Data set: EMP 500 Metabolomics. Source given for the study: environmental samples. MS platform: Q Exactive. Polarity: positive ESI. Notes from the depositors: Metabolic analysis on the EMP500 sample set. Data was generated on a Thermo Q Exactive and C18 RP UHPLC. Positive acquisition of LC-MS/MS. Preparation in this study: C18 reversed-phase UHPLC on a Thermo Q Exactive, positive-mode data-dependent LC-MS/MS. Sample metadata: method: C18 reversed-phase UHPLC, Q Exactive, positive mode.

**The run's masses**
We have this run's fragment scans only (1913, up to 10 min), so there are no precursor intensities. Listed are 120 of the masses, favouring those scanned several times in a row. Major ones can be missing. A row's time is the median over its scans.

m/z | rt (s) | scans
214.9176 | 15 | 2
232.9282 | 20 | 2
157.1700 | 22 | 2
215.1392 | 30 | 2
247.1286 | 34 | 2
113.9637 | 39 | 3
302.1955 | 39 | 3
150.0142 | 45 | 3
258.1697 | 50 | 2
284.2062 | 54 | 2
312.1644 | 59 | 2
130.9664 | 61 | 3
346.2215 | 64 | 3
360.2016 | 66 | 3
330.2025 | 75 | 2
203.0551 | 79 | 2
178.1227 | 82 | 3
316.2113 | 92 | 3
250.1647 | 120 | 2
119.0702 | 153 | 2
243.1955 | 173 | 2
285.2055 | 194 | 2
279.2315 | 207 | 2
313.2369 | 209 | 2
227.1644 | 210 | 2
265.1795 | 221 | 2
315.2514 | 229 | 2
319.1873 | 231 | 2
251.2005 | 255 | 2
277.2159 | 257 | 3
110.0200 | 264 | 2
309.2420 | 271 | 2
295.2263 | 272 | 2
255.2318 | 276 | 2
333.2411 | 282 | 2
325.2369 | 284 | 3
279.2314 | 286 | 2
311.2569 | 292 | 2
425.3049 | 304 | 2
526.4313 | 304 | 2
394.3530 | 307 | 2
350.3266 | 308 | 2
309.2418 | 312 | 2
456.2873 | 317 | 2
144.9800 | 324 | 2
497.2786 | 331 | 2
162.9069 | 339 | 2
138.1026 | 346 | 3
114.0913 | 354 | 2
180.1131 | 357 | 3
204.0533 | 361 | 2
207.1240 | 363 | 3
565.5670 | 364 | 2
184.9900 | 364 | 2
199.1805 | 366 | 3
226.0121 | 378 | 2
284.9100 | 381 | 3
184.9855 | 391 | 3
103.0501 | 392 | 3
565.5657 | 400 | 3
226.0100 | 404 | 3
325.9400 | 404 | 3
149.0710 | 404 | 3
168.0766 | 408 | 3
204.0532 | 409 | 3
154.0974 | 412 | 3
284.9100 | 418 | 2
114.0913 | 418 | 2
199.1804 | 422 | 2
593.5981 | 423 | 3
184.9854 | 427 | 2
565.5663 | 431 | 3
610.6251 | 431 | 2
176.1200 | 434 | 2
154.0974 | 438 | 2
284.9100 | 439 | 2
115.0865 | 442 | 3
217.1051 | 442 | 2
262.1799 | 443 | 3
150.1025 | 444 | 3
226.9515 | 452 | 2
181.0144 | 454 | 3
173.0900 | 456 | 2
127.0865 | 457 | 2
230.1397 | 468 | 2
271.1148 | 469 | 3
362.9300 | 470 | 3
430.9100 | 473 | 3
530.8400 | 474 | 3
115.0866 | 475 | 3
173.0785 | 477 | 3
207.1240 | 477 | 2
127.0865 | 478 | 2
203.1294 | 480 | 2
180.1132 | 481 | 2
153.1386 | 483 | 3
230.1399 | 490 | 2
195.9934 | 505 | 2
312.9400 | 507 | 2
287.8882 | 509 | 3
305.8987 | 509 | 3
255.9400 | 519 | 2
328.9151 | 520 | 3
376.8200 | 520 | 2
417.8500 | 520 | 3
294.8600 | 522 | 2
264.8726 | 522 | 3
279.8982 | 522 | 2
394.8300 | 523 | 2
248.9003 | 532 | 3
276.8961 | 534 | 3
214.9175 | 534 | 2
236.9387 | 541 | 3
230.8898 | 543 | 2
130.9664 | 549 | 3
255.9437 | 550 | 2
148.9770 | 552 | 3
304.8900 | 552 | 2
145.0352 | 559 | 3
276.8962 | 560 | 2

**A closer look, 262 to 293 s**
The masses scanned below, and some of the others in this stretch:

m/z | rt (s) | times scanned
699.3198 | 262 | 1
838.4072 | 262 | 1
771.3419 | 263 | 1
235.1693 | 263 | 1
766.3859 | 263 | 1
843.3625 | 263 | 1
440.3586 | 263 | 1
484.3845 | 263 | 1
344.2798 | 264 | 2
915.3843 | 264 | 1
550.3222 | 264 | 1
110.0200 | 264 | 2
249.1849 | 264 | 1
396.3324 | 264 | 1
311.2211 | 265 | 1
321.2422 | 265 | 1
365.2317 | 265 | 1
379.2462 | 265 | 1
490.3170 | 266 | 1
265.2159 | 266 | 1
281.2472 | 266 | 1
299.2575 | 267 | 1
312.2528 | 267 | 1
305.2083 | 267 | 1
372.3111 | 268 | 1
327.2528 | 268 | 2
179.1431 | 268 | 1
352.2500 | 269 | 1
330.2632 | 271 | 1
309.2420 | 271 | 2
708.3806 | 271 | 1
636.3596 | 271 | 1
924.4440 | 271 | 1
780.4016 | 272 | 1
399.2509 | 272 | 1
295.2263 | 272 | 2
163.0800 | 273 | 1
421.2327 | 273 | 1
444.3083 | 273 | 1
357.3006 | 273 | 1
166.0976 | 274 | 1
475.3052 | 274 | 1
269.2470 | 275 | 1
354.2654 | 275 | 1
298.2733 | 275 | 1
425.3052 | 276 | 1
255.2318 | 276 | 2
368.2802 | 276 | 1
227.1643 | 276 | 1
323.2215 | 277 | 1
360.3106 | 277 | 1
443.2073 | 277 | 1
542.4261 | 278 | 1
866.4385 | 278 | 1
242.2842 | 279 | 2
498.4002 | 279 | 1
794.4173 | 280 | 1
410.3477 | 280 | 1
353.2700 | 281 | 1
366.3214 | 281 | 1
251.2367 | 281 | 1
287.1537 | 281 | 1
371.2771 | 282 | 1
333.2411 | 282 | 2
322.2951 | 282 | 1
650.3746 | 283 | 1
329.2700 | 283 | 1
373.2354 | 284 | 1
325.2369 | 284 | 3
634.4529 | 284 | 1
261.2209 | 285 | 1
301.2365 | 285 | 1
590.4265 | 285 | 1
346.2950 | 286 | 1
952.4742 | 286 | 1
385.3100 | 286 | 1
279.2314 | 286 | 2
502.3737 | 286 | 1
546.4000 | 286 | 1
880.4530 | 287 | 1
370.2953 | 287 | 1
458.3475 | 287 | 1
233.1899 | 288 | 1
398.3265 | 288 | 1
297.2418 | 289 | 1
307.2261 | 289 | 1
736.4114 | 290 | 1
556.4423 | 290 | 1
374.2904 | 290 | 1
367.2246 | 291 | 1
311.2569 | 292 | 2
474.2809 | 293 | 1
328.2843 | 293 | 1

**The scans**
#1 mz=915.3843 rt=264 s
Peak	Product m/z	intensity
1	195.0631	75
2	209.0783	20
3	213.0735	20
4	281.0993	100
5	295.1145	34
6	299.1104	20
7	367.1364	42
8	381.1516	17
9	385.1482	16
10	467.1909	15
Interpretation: Best ion formula, uncertain: C41H64NaO21+. Estimated probability 0.58.
Peaks: m/z 195.0631 C8H12NaO4+; m/z 209.0783 C9H14NaO4+; m/z 213.0735 C8H14NaO5+; m/z 281.0993 C12H18NaO6+; m/z 295.1145 C13H20NaO6+; m/z 299.1104 C12H20NaO7+; m/z 367.1364 C16H24NaO8+; m/z 381.1516 C17H26NaO8+

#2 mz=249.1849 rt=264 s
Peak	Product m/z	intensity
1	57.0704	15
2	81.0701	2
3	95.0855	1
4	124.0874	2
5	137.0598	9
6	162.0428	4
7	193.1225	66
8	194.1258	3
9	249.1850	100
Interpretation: Likely 3',5'-Bis(tert-butyl)-4'-hydroxyacetophenone, CC(=O)c1cc(C(C)(C)C)c(O)c(C(C)(C)C)c1 (C16H24O2, [M+H]+). Estimated probability 0.76.
Structure candidates for C16H24O2 [M+H]+, most likely first: 3',5'-Bis(tert-butyl)-4'-hydroxyacetophenone, CC(=O)c1cc(C(C)(C)C)c(O)c(C(C)(C)C)c1, p=76%; 1-(3,5-ditert-butyl-2-hydroxyphenyl)ethanone, CC(=O)c1cc(C(C)(C)C)cc(C(C)(C)C)c1O, p=3%; 7-tert-butyl-2,2,8-trimethyl-3,4-dihydrochromen-6-ol, Cc1c2c(cc(O)c1C(C)(C)C)CCC(C)(C)O2, p=3%; something else, p=18%
Peaks: m/z 57.0704 C4H9+ (piece *C(C)(C)C); m/z 137.0598 C8H9O2+ loss of C8H16; m/z 193.1225 C12H17O2+ (piece *c1cc(C(C)=O)cc(C(C)(C)C)c1O); m/z 249.1850 C16H25O2+ precursor

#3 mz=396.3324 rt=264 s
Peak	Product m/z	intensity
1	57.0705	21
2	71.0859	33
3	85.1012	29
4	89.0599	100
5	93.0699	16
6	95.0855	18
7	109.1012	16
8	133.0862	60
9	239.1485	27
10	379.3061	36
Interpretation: Ion C20H46NO6+, likely [M+NH4]+ of C20H42O6; structure open. Estimated probability 0.94. Class: Organooxygen compounds.
Structure candidates for C20H42O6 [M+NH4]+, most likely first: 2-[2-[2-[2-(2-decoxyethoxy)ethoxy]ethoxy]ethoxy]ethanol, CCCCCCCCCCOCCOCCOCCOCCOCCO, p=52%; CCCCC(C)CCCCOCCOCCOCCOCCOCCO, p=6%; CCCCCCC(C)CCOCCOCCOCCOCCOCCO, p=5%; CC(C)CCCCCCCOCCOCCOCCOCCOCCO, p=4%; CCCCCC(C)CCCOCCOCCOCCOCCOCCO, p=4%; something else, p=29%
Peaks: m/z 57.0705 C4H9+; m/z 71.0859 C5H11+; m/z 85.1012 C6H13+; m/z 89.0599 C4H9O2+; m/z 93.0699 C7H9+; m/z 95.0855 C7H11+; m/z 109.1012 C8H13+; m/z 133.0862 C6H13O3+; m/z 239.1485 C10H23O6+ loss of C10H23N; m/z 379.3061 C20H43O6+ loss of NH3

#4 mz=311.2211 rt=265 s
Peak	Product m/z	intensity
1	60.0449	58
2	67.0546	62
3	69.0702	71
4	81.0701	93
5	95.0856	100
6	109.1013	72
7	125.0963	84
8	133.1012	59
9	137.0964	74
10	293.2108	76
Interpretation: Precursor loses H2O to 293.2108. Fragments with one fitting formula: 137.0964 C9H13O+, 133.1012 C10H13+, 125.0963 C8H13O+, 109.1013 C8H13+, 95.0856 C7H11+, 81.0701 C6H9+, 69.0702 C5H9+, 67.0546 C5H7+, 60.0449 C2H6NO+.

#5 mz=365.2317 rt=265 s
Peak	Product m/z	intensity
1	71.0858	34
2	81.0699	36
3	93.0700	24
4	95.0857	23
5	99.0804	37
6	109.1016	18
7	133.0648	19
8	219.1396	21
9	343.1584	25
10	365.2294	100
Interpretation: Ion C21H33O5+, likely [M+H]+ of C21H32O5; structure open. Estimated probability 0.76.
Peaks: m/z 71.0858 C5H11+; m/z 81.0699 C6H9+; m/z 93.0700 C7H9+; m/z 95.0857 C7H11+; m/z 99.0804 C6H11O+; m/z 109.1016 C8H13+; m/z 133.0648 C9H9O+; m/z 365.2294 C21H33O5+ precursor

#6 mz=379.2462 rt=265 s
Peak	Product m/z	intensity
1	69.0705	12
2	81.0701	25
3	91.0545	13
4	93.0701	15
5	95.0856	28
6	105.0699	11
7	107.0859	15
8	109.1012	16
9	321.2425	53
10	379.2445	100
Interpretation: Best ion formula, uncertain: C22H35O5+. Estimated probability 0.70.
Peaks: m/z 69.0705 C5H9+; m/z 81.0701 C6H9+; m/z 91.0545 C7H7+; m/z 93.0701 C7H9+; m/z 95.0856 C7H11+; m/z 105.0699 C8H9+; m/z 107.0859 C8H11+; m/z 109.1012 C8H13+; m/z 321.2425 C20H33O3+ loss of C2H2O2; m/z 379.2445 C22H35O5+ precursor

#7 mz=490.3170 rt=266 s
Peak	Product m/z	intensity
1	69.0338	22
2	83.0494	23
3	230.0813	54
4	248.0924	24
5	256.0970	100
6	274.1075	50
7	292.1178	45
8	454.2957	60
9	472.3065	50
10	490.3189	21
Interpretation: [M+H]+ of C28H43NO6; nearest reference CCC(C)CC(C)C=C(C)C1OC(c2c(O)c(C3(O)CCC(=O)CC3O)cn(C)c2=O)CCC1C, or a close isomer.
Peaks: m/z 230.0813 C13H12NO3+; m/z 248.0924 C13H14NO4+; m/z 256.0970 C15H14NO3+; m/z 274.1075 C15H16NO4+; m/z 292.1178 C15H18NO5+ loss of C13H26O; m/z 454.2957 C28H40NO4+ loss of 2 H2O; m/z 472.3065 C28H42NO5+ loss of H2O; m/z 490.3189 C28H44NO6+ precursor

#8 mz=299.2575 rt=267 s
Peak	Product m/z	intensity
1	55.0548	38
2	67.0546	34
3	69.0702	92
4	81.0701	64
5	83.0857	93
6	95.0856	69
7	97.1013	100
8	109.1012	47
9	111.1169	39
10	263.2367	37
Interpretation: Composition C18H35O3+; not identified further. Estimated probability 1.00.
Peaks: m/z 55.0548 C4H7+; m/z 67.0546 C5H7+; m/z 69.0702 C5H9+; m/z 81.0701 C6H9+; m/z 83.0857 C6H11+; m/z 95.0856 C7H11+; m/z 97.1013 C7H13+; m/z 109.1012 C8H13+ loss of C10H22O3; m/z 111.1169 C8H15+ loss of C10H20O3; m/z 263.2367 C18H31O+ loss of 2 H2O

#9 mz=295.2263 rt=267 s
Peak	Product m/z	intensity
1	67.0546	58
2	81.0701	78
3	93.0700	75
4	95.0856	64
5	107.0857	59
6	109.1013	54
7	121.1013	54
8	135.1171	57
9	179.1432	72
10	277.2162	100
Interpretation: Composition C18H31O3+; not identified further. Estimated probability 1.00. Class: Fatty Acyls.
Peaks: m/z 67.0546 C5H7+; m/z 81.0701 C6H9+; m/z 93.0700 C7H9+; m/z 95.0856 C7H11+; m/z 107.0857 C8H11+ loss of C10H20O3; m/z 109.1013 C8H13+ loss of C10H18O3; m/z 121.1013 C9H13+ loss of C9H18O3; m/z 135.1171 C10H15+ loss of C8H16O3; m/z 179.1432 C12H19O+ loss of C6H12O2; m/z 277.2162 C18H29O2+ loss of H2O

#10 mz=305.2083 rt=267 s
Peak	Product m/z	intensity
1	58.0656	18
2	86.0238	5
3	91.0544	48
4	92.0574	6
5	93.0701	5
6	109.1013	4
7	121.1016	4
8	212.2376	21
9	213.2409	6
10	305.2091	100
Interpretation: Best ion formula, uncertain: C17H30NaO3+.

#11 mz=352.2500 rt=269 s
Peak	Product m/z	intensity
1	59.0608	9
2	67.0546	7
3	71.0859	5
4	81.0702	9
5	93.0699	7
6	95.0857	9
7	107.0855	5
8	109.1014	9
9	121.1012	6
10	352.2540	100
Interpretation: Best ion formula, uncertain: C20H34NO4+. This scan alone may not settle the call. Estimated probability 0.61.
Peaks: m/z 67.0546 C5H7+; m/z 71.0859 C5H11+; m/z 81.0702 C6H9+; m/z 93.0699 C7H9+; m/z 95.0857 C7H11+; m/z 107.0855 C8H11+; m/z 109.1014 C8H13+; m/z 121.1012 C9H13+

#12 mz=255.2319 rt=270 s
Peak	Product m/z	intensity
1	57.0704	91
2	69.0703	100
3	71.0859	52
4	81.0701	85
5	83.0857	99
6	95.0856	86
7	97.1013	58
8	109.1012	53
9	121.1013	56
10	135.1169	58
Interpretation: Composition C16H31O2+; not identified further. Estimated probability 1.00.
Peaks: m/z 57.0704 C4H9+ loss of C12H22O2; m/z 69.0703 C5H9+ loss of C11H22O2; m/z 71.0859 C5H11+ loss of C11H20O2; m/z 81.0701 C6H9+ loss of C10H22O2; m/z 83.0857 C6H11+ loss of C10H20O2; m/z 95.0856 C7H11+ loss of C9H20O2; m/z 97.1013 C7H13+ loss of C9H18O2; m/z 109.1012 C8H13+ loss of C8H18O2; m/z 121.1013 C9H13+; m/z 135.1169 C10H15+

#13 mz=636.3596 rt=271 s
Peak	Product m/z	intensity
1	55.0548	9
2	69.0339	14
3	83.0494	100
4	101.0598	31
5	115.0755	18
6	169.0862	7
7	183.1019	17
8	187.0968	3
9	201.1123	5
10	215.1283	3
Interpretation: Ion C30H54NO13+, likely [M+NH4]+ of C30H50O13; structure open. Estimated probability 0.82.
Peaks: m/z 55.0548 C4H7+; m/z 69.0339 C4H5O+; m/z 83.0494 C5H7O+; m/z 101.0598 C5H9O2+; m/z 115.0755 C6H11O2+; m/z 169.0862 C9H13O3+; m/z 183.1019 C10H15O3+; m/z 201.1123 C10H17O4+

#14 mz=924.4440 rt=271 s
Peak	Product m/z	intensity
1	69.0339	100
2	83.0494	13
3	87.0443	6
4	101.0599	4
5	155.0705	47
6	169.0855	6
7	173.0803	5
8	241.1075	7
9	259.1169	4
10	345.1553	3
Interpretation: Fragments with one fitting formula: 155.0705 C8H11O3+, 87.0443 C4H7O2+, 83.0494 C5H7O+, 69.0339 C4H5O+.

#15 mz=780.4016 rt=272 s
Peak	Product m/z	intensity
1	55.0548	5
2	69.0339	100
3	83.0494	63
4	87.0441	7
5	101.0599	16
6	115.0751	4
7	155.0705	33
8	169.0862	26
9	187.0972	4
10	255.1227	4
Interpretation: Ion C36H62NO17+, likely [M+NH4]+ of C36H58O17; structure open. Estimated probability 0.94.
Peaks: m/z 55.0548 C4H7+; m/z 69.0339 C4H5O+; m/z 83.0494 C5H7O+; m/z 87.0441 C4H7O2+; m/z 101.0599 C5H9O2+; m/z 155.0705 C8H11O3+; m/z 169.0862 C9H13O3+; m/z 187.0972 C9H15O4+; m/z 255.1227 C13H19O5+

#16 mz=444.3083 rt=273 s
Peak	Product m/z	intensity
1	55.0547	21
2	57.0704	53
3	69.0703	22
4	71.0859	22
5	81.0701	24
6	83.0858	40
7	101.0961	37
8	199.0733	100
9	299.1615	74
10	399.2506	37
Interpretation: Ion C20H47NO7P+, likely [M+NH4]+ of C20H43O7P; structure open. Estimated probability 0.82.
Peaks: m/z 55.0547 C4H7+; m/z 57.0704 C4H9+; m/z 69.0703 C5H9+; m/z 71.0859 C5H11+; m/z 81.0701 C6H9+; m/z 83.0858 C6H11+; m/z 101.0961 C6H13O+; m/z 199.0733 C6H16O5P+; m/z 299.1615 C12H28O6P+ loss of C8H19NO; m/z 399.2506 C18H40O7P+ loss of C2H7N

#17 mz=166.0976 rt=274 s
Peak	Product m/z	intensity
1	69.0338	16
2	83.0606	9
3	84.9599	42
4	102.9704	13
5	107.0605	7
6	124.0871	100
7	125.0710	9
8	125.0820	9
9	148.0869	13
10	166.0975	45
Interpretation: Ion C8H12N3O+, likely [M+H]+ of C8H11N3O; structure open. Estimated probability 0.78.
Peaks: m/z 69.0338 C4H5O+ loss of C4H7N3; m/z 83.0606 C4H7N2+ loss of C4H5NO; m/z 107.0605 C6H7N2+ loss of C2H5NO; m/z 124.0871 C6H10N3+ loss of C2H2O; m/z 125.0710 C6H9N2O+ loss of C2H3N; m/z 148.0869 C8H10N3+ loss of H2O; m/z 166.0975 C8H12N3O+ precursor

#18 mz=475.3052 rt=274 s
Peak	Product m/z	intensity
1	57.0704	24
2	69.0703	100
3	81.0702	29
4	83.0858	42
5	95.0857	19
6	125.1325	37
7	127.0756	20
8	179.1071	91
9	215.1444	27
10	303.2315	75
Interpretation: Composition C28H43O6+; not identified further. Estimated probability 0.94.
Peaks: m/z 57.0704 C4H9+; m/z 69.0703 C5H9+; m/z 81.0702 C6H9+; m/z 83.0858 C6H11+; m/z 95.0857 C7H11+; m/z 125.1325 C9H17+; m/z 127.0756 C7H11O2+; m/z 179.1071 C11H15O2+; m/z 215.1444 C15H19O+; m/z 303.2315 C20H31O2+ loss of C8H12O4

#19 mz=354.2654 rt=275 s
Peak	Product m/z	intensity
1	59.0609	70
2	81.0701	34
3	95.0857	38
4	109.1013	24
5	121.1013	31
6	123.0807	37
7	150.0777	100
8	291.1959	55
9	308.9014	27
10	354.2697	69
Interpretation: Fragments with one fitting formula: 123.0807 C8H11O+, 121.1013 C9H13+, 109.1013 C8H13+, 95.0857 C7H11+, 81.0701 C6H9+, 59.0609 C2H7N2+.

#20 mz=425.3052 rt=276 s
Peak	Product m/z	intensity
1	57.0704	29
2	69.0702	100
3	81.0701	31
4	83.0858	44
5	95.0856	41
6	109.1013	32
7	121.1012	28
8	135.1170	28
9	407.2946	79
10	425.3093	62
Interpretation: Precursor loses H2O to 407.2946. Fragments with one fitting formula: 135.1170 C10H15+, 121.1012 C9H13+, 109.1013 C8H13+, 95.0856 C7H11+, 83.0858 C6H11+, 81.0701 C6H9+, 69.0702 C5H9+, 57.0704 C4H9+.

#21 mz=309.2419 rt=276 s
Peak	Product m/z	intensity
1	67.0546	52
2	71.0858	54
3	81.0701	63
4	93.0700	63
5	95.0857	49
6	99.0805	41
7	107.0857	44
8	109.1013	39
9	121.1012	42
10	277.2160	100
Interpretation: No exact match. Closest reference: FA 18:3;O ([M+H]+ 295.2268), shifted by +14.0157 (+CH2). 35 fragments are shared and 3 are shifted. Formula C19H32O3, [M+H]+. Probably one more CH2 (methylated form or homolog); the site is not known. Treat the relationship as a lead only.
Peaks: m/z 67.0546 C5H7+; m/z 71.0858 C5H11+; m/z 81.0701 C6H9+; m/z 93.0700 C7H9+; m/z 95.0857 C7H11+; m/z 99.0805 C6H11O+; m/z 107.0857 C8H11+; m/z 109.1013 C8H13+; m/z 121.1012 C9H13+ loss of C10H20O3; m/z 277.2160 C18H29O2+ loss of CH4O

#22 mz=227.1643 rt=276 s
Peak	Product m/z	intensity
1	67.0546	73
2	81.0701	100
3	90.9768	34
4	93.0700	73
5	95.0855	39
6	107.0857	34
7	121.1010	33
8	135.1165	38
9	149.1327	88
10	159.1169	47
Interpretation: Ion C13H23O3+, likely [M+H]+ of C13H22O3; structure open. Estimated probability 0.77.
Peaks: m/z 67.0546 C5H7+ loss of C8H16O3; m/z 81.0701 C6H9+ loss of C7H14O3; m/z 93.0700 C7H9+ loss of C6H14O3; m/z 95.0855 C7H11+ loss of C6H12O3; m/z 107.0857 C8H11+ loss of C5H12O3; m/z 121.1010 C9H13+ loss of C4H10O3; m/z 135.1165 C10H15+ loss of C3H8O3; m/z 149.1327 C11H17+ loss of C2H6O3; m/z 159.1169 C12H15+

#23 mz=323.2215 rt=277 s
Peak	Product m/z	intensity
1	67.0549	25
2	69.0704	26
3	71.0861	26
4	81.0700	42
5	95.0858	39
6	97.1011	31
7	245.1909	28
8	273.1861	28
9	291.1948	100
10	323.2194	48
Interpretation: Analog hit: FA 18:3;O | [M+H]+ | delta +27.9949 | +CO. (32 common, 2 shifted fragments) Ion C19H31O4+, neutral C19H30O4. The scaffold is a hypothesis.
Peaks: m/z 67.0549 C5H7+; m/z 69.0704 C5H9+; m/z 71.0861 C5H11+; m/z 81.0700 C6H9+; m/z 95.0858 C7H11+; m/z 97.1011 C7H13+; m/z 323.2194 C19H31O4+ precursor

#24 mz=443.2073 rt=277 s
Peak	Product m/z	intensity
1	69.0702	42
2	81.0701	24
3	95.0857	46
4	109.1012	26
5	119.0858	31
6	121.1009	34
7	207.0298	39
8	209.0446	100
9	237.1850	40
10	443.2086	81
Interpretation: Tentative formulas, best first: C25H31O7+, score 0.57. Assuming C25H31O7+: assigned product ions: 237.1850 C15H25O2+, 209.0446 C10H9O5+, 207.0298 C10H7O5+, 121.1009 C9H13+, 119.0858 C9H11+, 109.1012 C8H13+, 95.0857 C7H11+, 81.0701 C6H9+, 69.0702 C5H9+.

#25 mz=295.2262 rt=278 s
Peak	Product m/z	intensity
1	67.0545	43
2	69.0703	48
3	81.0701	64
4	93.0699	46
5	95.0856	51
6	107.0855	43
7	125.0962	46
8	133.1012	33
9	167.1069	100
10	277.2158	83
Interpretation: Ion C18H31O3+, likely [M+H]+ of C18H30O3; structure open. Estimated probability 0.84.
Peaks: m/z 67.0545 C5H7+; m/z 69.0703 C5H9+; m/z 81.0701 C6H9+; m/z 93.0699 C7H9+; m/z 95.0856 C7H11+; m/z 107.0855 C8H11+ loss of C10H20O3; m/z 125.0962 C8H13O+ loss of C10H18O2; m/z 133.1012 C10H13+ loss of C8H18O3; m/z 167.1069 C10H15O2+ loss of C8H16O; m/z 277.2158 C18H29O2+ loss of H2O

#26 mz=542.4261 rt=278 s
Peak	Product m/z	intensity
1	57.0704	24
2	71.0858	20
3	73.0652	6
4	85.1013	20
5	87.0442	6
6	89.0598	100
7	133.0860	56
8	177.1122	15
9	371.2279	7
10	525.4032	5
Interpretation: Tentatively CCCCCCCCCCCOCCOCCOCCOCCOCCOCCOCCOCCO or a related isomer (C27H56O9, [M+NH4]+). Estimated probability 0.61.
Peaks: m/z 57.0704 C4H9+; m/z 71.0858 C5H11+; m/z 73.0652 C4H9O+; m/z 85.1013 C6H13+; m/z 87.0442 C4H7O2+; m/z 89.0598 C4H9O2+; m/z 133.0860 C6H13O3+; m/z 177.1122 C8H17O4+; m/z 371.2279 C16H35O9+ loss of C11H25N; m/z 525.4032 C27H57O9+ loss of NH3

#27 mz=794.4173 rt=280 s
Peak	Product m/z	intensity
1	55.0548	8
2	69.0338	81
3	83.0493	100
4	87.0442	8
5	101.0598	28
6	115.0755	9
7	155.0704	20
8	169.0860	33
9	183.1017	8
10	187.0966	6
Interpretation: Ion C37H64NO17+, likely [M+NH4]+ of C37H60O17; structure open. Estimated probability 0.96.
Peaks: m/z 55.0548 C4H7+; m/z 69.0338 C4H5O+; m/z 83.0493 C5H7O+; m/z 87.0442 C4H7O2+; m/z 101.0598 C5H9O2+; m/z 115.0755 C6H11O2+; m/z 155.0704 C8H11O3+; m/z 169.0860 C9H13O3+; m/z 183.1017 C10H15O3+; m/z 187.0966 C9H15O4+

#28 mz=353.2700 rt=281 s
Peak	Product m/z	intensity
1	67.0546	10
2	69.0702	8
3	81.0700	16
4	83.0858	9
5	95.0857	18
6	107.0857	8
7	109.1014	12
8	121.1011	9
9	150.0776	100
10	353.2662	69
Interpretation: Fragments with one fitting formula: 121.1011 C9H13+, 109.1014 C8H13+, 107.0857 C8H11+, 95.0857 C7H11+, 83.0858 C6H11+, 81.0700 C6H9+, 69.0702 C5H9+, 67.0546 C5H7+.

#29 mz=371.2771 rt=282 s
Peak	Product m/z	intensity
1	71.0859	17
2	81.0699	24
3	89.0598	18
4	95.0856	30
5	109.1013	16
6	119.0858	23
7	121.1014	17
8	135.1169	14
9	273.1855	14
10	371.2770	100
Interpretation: Ion C19H40NaO5+, likely [M+Na]+ of C19H40O5; structure open. Estimated probability 0.90. Class: Organooxygen compounds. Another ion of the same compound would help confirm this.
Peaks: m/z 71.0859 C5H11+; m/z 81.0699 C6H9+; m/z 95.0856 C7H11+; m/z 109.1013 C8H13+; m/z 119.0858 C9H11+; m/z 121.1014 C9H13+; m/z 135.1169 C10H15+; m/z 371.2770 C19H40NaO5+ precursor

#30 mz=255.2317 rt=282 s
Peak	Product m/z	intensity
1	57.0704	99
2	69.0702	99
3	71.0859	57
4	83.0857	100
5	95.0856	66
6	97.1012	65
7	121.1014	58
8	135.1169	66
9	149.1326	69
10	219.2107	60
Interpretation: Composition C16H31O2+; not identified further. Estimated probability 1.00.
Peaks: m/z 57.0704 C4H9+ loss of C12H22O2; m/z 69.0702 C5H9+ loss of C11H22O2; m/z 71.0859 C5H11+ loss of C11H20O2; m/z 83.0857 C6H11+ loss of C10H20O2; m/z 95.0856 C7H11+ loss of C9H20O2; m/z 97.1012 C7H13+ loss of C9H18O2; m/z 121.1014 C9H13+; m/z 135.1169 C10H15+; m/z 219.2107 C16H27+ loss of 2 H2O

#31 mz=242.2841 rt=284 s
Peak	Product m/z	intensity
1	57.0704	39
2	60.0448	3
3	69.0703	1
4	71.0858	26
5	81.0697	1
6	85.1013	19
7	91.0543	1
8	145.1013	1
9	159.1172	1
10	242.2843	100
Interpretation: Composition C16H36N+; not identified further. Estimated probability 1.00.
Peaks: m/z 57.0704 C4H9+ loss of C12H27N; m/z 71.0858 C5H11+ loss of C11H25N; m/z 85.1013 C6H13+ loss of C10H23N; m/z 242.2843 C16H36N+ precursor

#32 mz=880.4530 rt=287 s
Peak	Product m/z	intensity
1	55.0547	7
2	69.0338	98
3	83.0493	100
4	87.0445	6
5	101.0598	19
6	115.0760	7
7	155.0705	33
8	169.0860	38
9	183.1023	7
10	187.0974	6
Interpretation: Fragments with one fitting formula: 155.0705 C8H11O3+, 115.0760 C6H11O2+, 87.0445 C4H7O2+, 83.0493 C5H7O+, 69.0338 C4H5O+, 55.0547 C4H7+.

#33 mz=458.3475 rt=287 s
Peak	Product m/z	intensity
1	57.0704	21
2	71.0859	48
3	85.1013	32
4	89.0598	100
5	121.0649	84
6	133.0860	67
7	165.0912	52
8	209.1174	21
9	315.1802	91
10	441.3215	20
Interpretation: Ion C25H48NO6+, likely [M+NH4]+ of C25H44O6; structure open. Estimated probability 0.99.
Structure candidates for C25H44O6 [M+NH4]+, most likely first: CCCCCCC(C)(C)c1ccc(OCCOCCOCCOCCOCCO)cc1, p=28%; CCCCCCCCCc1ccc(OCCOCCOCCOCCOCCO)cc1, p=14%; something else, p=58%
Peaks: m/z 57.0704 C4H9+; m/z 71.0859 C5H11+; m/z 85.1013 C6H13+; m/z 121.0649 C8H9O+; m/z 165.0912 C10H13O2+; m/z 209.1174 C12H17O3+; m/z 315.1802 C16H27O6+ loss of C9H21N; m/z 441.3215 C25H45O6+ loss of NH3

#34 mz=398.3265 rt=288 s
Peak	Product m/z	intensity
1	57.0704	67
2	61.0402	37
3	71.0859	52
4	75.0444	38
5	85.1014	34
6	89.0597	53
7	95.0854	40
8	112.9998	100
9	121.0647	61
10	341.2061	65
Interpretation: Best ion formula, uncertain: C23H44NO4+. Estimated probability 0.51.
Peaks: m/z 57.0704 C4H9+; m/z 71.0859 C5H11+; m/z 75.0444 C3H7O2+; m/z 85.1014 C6H13+; m/z 95.0854 C7H11+; m/z 121.0647 C8H9O+

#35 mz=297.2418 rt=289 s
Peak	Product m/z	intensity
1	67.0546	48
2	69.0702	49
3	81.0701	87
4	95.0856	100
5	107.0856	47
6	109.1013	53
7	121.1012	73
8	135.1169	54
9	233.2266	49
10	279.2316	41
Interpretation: Composition C18H33O3+; not identified further. Estimated probability 1.00.
Peaks: m/z 67.0546 C5H7+; m/z 69.0702 C5H9+; m/z 81.0701 C6H9+; m/z 95.0856 C7H11+; m/z 107.0856 C8H11+ loss of C10H22O3; m/z 109.1013 C8H13+ loss of C10H20O3; m/z 121.1012 C9H13+ loss of C9H20O3; m/z 135.1169 C10H15+ loss of C8H18O3; m/z 233.2266 C17H29+ loss of CH2O2 + H2O; m/z 279.2316 C18H31O2+ loss of H2O

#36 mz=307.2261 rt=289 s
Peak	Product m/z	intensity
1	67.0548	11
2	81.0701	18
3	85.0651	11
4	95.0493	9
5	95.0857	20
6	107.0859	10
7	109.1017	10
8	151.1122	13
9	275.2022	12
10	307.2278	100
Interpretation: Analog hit: FA 18:3 methyl ester | [M+H]+ | delta +13.9793 | +O -H2. 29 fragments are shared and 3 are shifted. Formula C19H30O3, [M+H]+. Likely change: CH2 oxidized to a carbonyl. The scaffold is a hypothesis.
Peaks: m/z 67.0548 C5H7+; m/z 81.0701 C6H9+; m/z 85.0651 C5H9O+; m/z 95.0493 C6H7O+; m/z 95.0857 C7H11+; m/z 107.0859 C8H11+; m/z 109.1017 C8H13+ loss of C11H18O3; m/z 151.1122 C10H15O+ loss of C9H16O2; m/z 275.2022 C18H27O2+ loss of CH4O; m/z 307.2278 C19H31O3+ precursor

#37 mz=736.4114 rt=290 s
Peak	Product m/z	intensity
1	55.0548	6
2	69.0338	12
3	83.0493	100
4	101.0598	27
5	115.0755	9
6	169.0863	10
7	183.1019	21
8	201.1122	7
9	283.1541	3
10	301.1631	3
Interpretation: Best ion formula, uncertain: C35H62NO15+. Estimated probability 0.66.
Peaks: m/z 55.0548 C4H7+; m/z 69.0338 C4H5O+; m/z 83.0493 C5H7O+; m/z 101.0598 C5H9O2+; m/z 115.0755 C6H11O2+; m/z 169.0863 C9H13O3+; m/z 183.1019 C10H15O3+; m/z 201.1122 C10H17O4+

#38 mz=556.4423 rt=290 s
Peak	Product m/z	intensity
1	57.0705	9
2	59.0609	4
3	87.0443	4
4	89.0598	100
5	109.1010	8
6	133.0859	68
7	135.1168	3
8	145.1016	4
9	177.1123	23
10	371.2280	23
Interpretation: Likely Octaethylene glycol monododecyl ether, CCCCCCCCCCCCOCCOCCOCCOCCOCCOCCOCCOCCO or a close isomer (C28H58O9, [M+NH4]+). Estimated probability 0.73.
Peaks: m/z 57.0705 C4H9+; m/z 87.0443 C4H7O2+; m/z 89.0598 C4H9O2+; m/z 109.1010 C8H13+; m/z 133.0859 C6H13O3+; m/z 177.1123 C8H17O4+; m/z 371.2280 C16H35O9+ loss of C12H27N

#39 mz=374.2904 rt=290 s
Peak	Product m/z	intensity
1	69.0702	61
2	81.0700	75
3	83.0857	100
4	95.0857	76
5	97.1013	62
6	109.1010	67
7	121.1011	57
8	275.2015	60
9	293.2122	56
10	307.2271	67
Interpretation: Ion C20H40NO5+, likely [M+NH4]+ of C20H36O5; structure open. Estimated probability 0.78.
Peaks: m/z 69.0702 C5H9+; m/z 81.0700 C6H9+; m/z 83.0857 C6H11+; m/z 95.0857 C7H11+; m/z 97.1013 C7H13+; m/z 109.1010 C8H13+; m/z 121.1011 C9H13+; m/z 275.2015 C18H27O2+; m/z 293.2122 C18H29O3+; m/z 307.2271 C19H31O3+

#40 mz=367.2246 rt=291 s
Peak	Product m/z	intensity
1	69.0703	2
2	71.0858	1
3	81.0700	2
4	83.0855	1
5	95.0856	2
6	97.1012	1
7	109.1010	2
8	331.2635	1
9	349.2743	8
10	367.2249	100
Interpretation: Best ion formula, uncertain: C19H36KO4+. Another ion of the same compound would help confirm this. Estimated probability 0.64.
Peaks: m/z 69.0703 C5H9+; m/z 71.0858 C5H11+; m/z 81.0700 C6H9+; m/z 83.0855 C6H11+; m/z 95.0856 C7H11+; m/z 97.1012 C7H13+; m/z 109.1010 C8H13+; m/z 367.2249 C19H36KO4+ precursor

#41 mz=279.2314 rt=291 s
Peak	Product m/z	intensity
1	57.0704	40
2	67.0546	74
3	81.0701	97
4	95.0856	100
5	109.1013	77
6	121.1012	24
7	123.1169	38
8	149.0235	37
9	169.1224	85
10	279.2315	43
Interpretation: Composition C18H31O2+; not identified further. Estimated probability 1.00.
Peaks: m/z 57.0704 C4H9+; m/z 67.0546 C5H7+; m/z 81.0701 C6H9+ loss of C12H22O2; m/z 95.0856 C7H11+ loss of C11H20O2; m/z 109.1013 C8H13+ loss of C10H18O2; m/z 121.1012 C9H13+ loss of C9H18O2; m/z 123.1169 C9H15+ loss of C9H16O2; m/z 169.1224 C10H17O2+ loss of C8H14; m/z 279.2315 C18H31O2+ precursor

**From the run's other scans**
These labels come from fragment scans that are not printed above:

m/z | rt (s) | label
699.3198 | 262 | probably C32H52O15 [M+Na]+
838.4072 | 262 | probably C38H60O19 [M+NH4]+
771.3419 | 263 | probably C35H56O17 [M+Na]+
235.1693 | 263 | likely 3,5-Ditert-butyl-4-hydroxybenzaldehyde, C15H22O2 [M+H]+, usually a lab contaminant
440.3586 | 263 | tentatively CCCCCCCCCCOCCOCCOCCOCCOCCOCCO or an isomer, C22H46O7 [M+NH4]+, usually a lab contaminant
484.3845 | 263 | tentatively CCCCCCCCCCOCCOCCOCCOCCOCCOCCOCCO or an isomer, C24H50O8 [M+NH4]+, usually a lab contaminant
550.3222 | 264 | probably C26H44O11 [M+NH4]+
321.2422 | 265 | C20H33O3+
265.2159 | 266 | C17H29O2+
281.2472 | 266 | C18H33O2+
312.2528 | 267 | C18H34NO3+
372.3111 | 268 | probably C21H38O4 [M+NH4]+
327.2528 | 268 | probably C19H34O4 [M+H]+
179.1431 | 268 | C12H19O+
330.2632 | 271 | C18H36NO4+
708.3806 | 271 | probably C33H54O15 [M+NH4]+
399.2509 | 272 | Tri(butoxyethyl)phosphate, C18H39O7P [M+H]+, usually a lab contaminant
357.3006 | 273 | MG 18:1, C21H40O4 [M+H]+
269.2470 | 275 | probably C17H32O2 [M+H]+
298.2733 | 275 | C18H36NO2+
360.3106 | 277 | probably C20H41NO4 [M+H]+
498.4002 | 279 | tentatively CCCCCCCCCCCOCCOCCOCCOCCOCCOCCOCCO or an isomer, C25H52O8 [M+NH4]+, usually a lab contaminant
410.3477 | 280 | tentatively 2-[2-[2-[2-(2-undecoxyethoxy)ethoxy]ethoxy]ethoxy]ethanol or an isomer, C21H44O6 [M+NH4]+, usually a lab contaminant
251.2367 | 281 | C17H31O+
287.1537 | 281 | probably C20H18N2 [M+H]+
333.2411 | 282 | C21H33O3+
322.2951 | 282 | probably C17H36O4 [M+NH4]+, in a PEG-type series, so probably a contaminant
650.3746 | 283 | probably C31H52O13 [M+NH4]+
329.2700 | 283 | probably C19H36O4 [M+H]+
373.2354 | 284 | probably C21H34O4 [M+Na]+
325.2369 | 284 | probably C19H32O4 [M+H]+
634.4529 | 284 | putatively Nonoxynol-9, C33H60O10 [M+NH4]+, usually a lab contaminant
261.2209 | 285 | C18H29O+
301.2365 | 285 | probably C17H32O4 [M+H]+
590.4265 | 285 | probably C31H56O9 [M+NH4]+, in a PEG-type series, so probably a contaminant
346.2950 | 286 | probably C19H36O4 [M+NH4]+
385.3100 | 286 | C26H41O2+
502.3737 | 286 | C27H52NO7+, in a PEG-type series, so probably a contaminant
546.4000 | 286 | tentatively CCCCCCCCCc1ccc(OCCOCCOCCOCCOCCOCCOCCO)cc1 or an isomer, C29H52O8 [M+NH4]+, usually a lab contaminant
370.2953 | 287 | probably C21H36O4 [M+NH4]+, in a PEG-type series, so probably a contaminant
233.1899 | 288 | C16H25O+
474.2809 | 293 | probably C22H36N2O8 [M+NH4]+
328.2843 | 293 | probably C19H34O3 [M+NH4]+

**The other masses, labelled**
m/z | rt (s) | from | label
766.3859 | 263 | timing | probably [M+NH4]+ of the molecule that gives 771.3419 (C35H56O17)
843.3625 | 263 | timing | probably [M+Na]+ of the molecule that gives 838.4072 (C38H60O19)
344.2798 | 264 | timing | probably [M+NH4]+ of the molecule that gives 327.2528 (C19H34O4)
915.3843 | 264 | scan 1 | tentatively C41H64NaO21+
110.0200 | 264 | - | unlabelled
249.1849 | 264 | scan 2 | likely 3',5'-Bis(tert-butyl)-4'-hydroxyacetophenone, C16H24O2 [M+H]+, usually a lab contaminant
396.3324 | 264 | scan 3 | probably C20H42O6 [M+NH4]+
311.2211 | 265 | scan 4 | unlabelled
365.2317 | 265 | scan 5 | probably C21H32O5 [M+H]+
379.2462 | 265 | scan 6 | tentatively C22H35O5+
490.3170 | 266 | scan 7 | tentatively CCC(C)CC(C)C=C(C)C1OC(c2c(O)c(C3(O)CCC(=O)CC3O)cn(C)c2=O)CCC1C or an isomer, C28H43NO6 [M+H]+
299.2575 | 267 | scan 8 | C18H35O3+
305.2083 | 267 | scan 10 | tentatively C17H30NaO3+
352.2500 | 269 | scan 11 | tentatively C20H34NO4+
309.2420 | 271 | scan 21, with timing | probably [M+H-H2O]+ of the molecule that gives 327.2528 (C19H34O4)
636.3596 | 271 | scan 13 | probably C30H50O13 [M+NH4]+
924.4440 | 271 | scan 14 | unlabelled
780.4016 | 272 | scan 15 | probably C36H58O17 [M+NH4]+
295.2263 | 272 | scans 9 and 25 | probably C18H30O3 [M+H]+
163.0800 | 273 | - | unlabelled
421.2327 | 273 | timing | probably [M+Na]+ of the molecule that gives 399.2509 (Tri(butoxyethyl)phosphate), usually a lab contaminant
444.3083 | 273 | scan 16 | probably C20H43O7P [M+NH4]+
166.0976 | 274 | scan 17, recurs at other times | probably C8H11N3O [M+H]+ (perhaps background, or a peak's tail)
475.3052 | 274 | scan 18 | C28H43O6+
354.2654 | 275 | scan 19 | unlabelled
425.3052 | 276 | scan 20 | unlabelled
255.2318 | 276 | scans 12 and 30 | C16H31O2+
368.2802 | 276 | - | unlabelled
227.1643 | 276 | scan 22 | probably C13H22O3 [M+H]+
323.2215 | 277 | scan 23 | probably C19H30O4 [M+H]+
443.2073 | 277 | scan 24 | unlabelled
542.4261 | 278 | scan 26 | tentatively CCCCCCCCCCCOCCOCCOCCOCCOCCOCCOCCOCCO or an isomer, C27H56O9 [M+NH4]+, usually a lab contaminant
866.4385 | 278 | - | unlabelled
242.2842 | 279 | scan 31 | C16H36N+
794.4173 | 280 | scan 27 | probably C37H60O17 [M+NH4]+
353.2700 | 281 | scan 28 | unlabelled
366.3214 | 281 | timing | probably [M+NH4]+ of the molecule that gives 371.2771 (C19H40O5)
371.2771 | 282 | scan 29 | probably C19H40O5 [M+Na]+
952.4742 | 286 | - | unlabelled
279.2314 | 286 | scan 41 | C18H31O2+
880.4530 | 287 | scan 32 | unlabelled
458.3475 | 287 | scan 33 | probably C25H44O6 [M+NH4]+, in a PEG-type series, so probably a contaminant
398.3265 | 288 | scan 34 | tentatively C23H44NO4+
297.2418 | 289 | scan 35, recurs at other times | C18H33O3+ (perhaps background, or a peak's tail)
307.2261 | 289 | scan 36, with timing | probably [M+H-H2O]+ of the molecule that gives 325.2369 (C19H32O4)
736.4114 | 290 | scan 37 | tentatively C35H62NO15+
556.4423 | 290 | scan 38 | likely Octaethylene glycol monododecyl ether or an isomer, C28H58O9 [M+NH4]+, usually a lab contaminant
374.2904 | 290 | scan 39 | probably C20H36O5 [M+NH4]+
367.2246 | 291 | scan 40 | tentatively C19H36KO4+
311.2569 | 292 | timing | probably [M+H]+ of the molecule that gives 328.2843 (C19H34O3)

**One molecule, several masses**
- At 262 s, 2 masses probably come from one molecule, C38H60O19: 838.4072 [M+NH4]+ and 843.3625 [M+Na]+.
- At 263 s, 2 masses probably come from one molecule, C35H56O17: 771.3419 [M+Na]+ and 766.3859 [M+NH4]+.
- At 268 s, 3 masses probably come from one molecule, C19H34O4: 327.2528 [M+H]+, 344.2798 [M+NH4]+ and 309.2420 [M+H-H2O]+.
- At 272 s, 2 masses probably come from one molecule, Tri(butoxyethyl)phosphate (C18H39O7P), usually a lab contaminant: 399.2509 [M+H]+ and 421.2327 [M+Na]+.
- At 282 s, 2 masses probably come from one molecule, C19H40O5: 371.2771 [M+Na]+ and 366.3214 [M+NH4]+.
- At 284 s, 2 masses probably come from one molecule, C19H32O4: 325.2369 [M+H]+ and 307.2261 [M+H-H2O]+.
- At 293 s, 2 masses probably come from one molecule, C19H34O3: 328.2843 [M+NH4]+ and 311.2569 [M+H]+.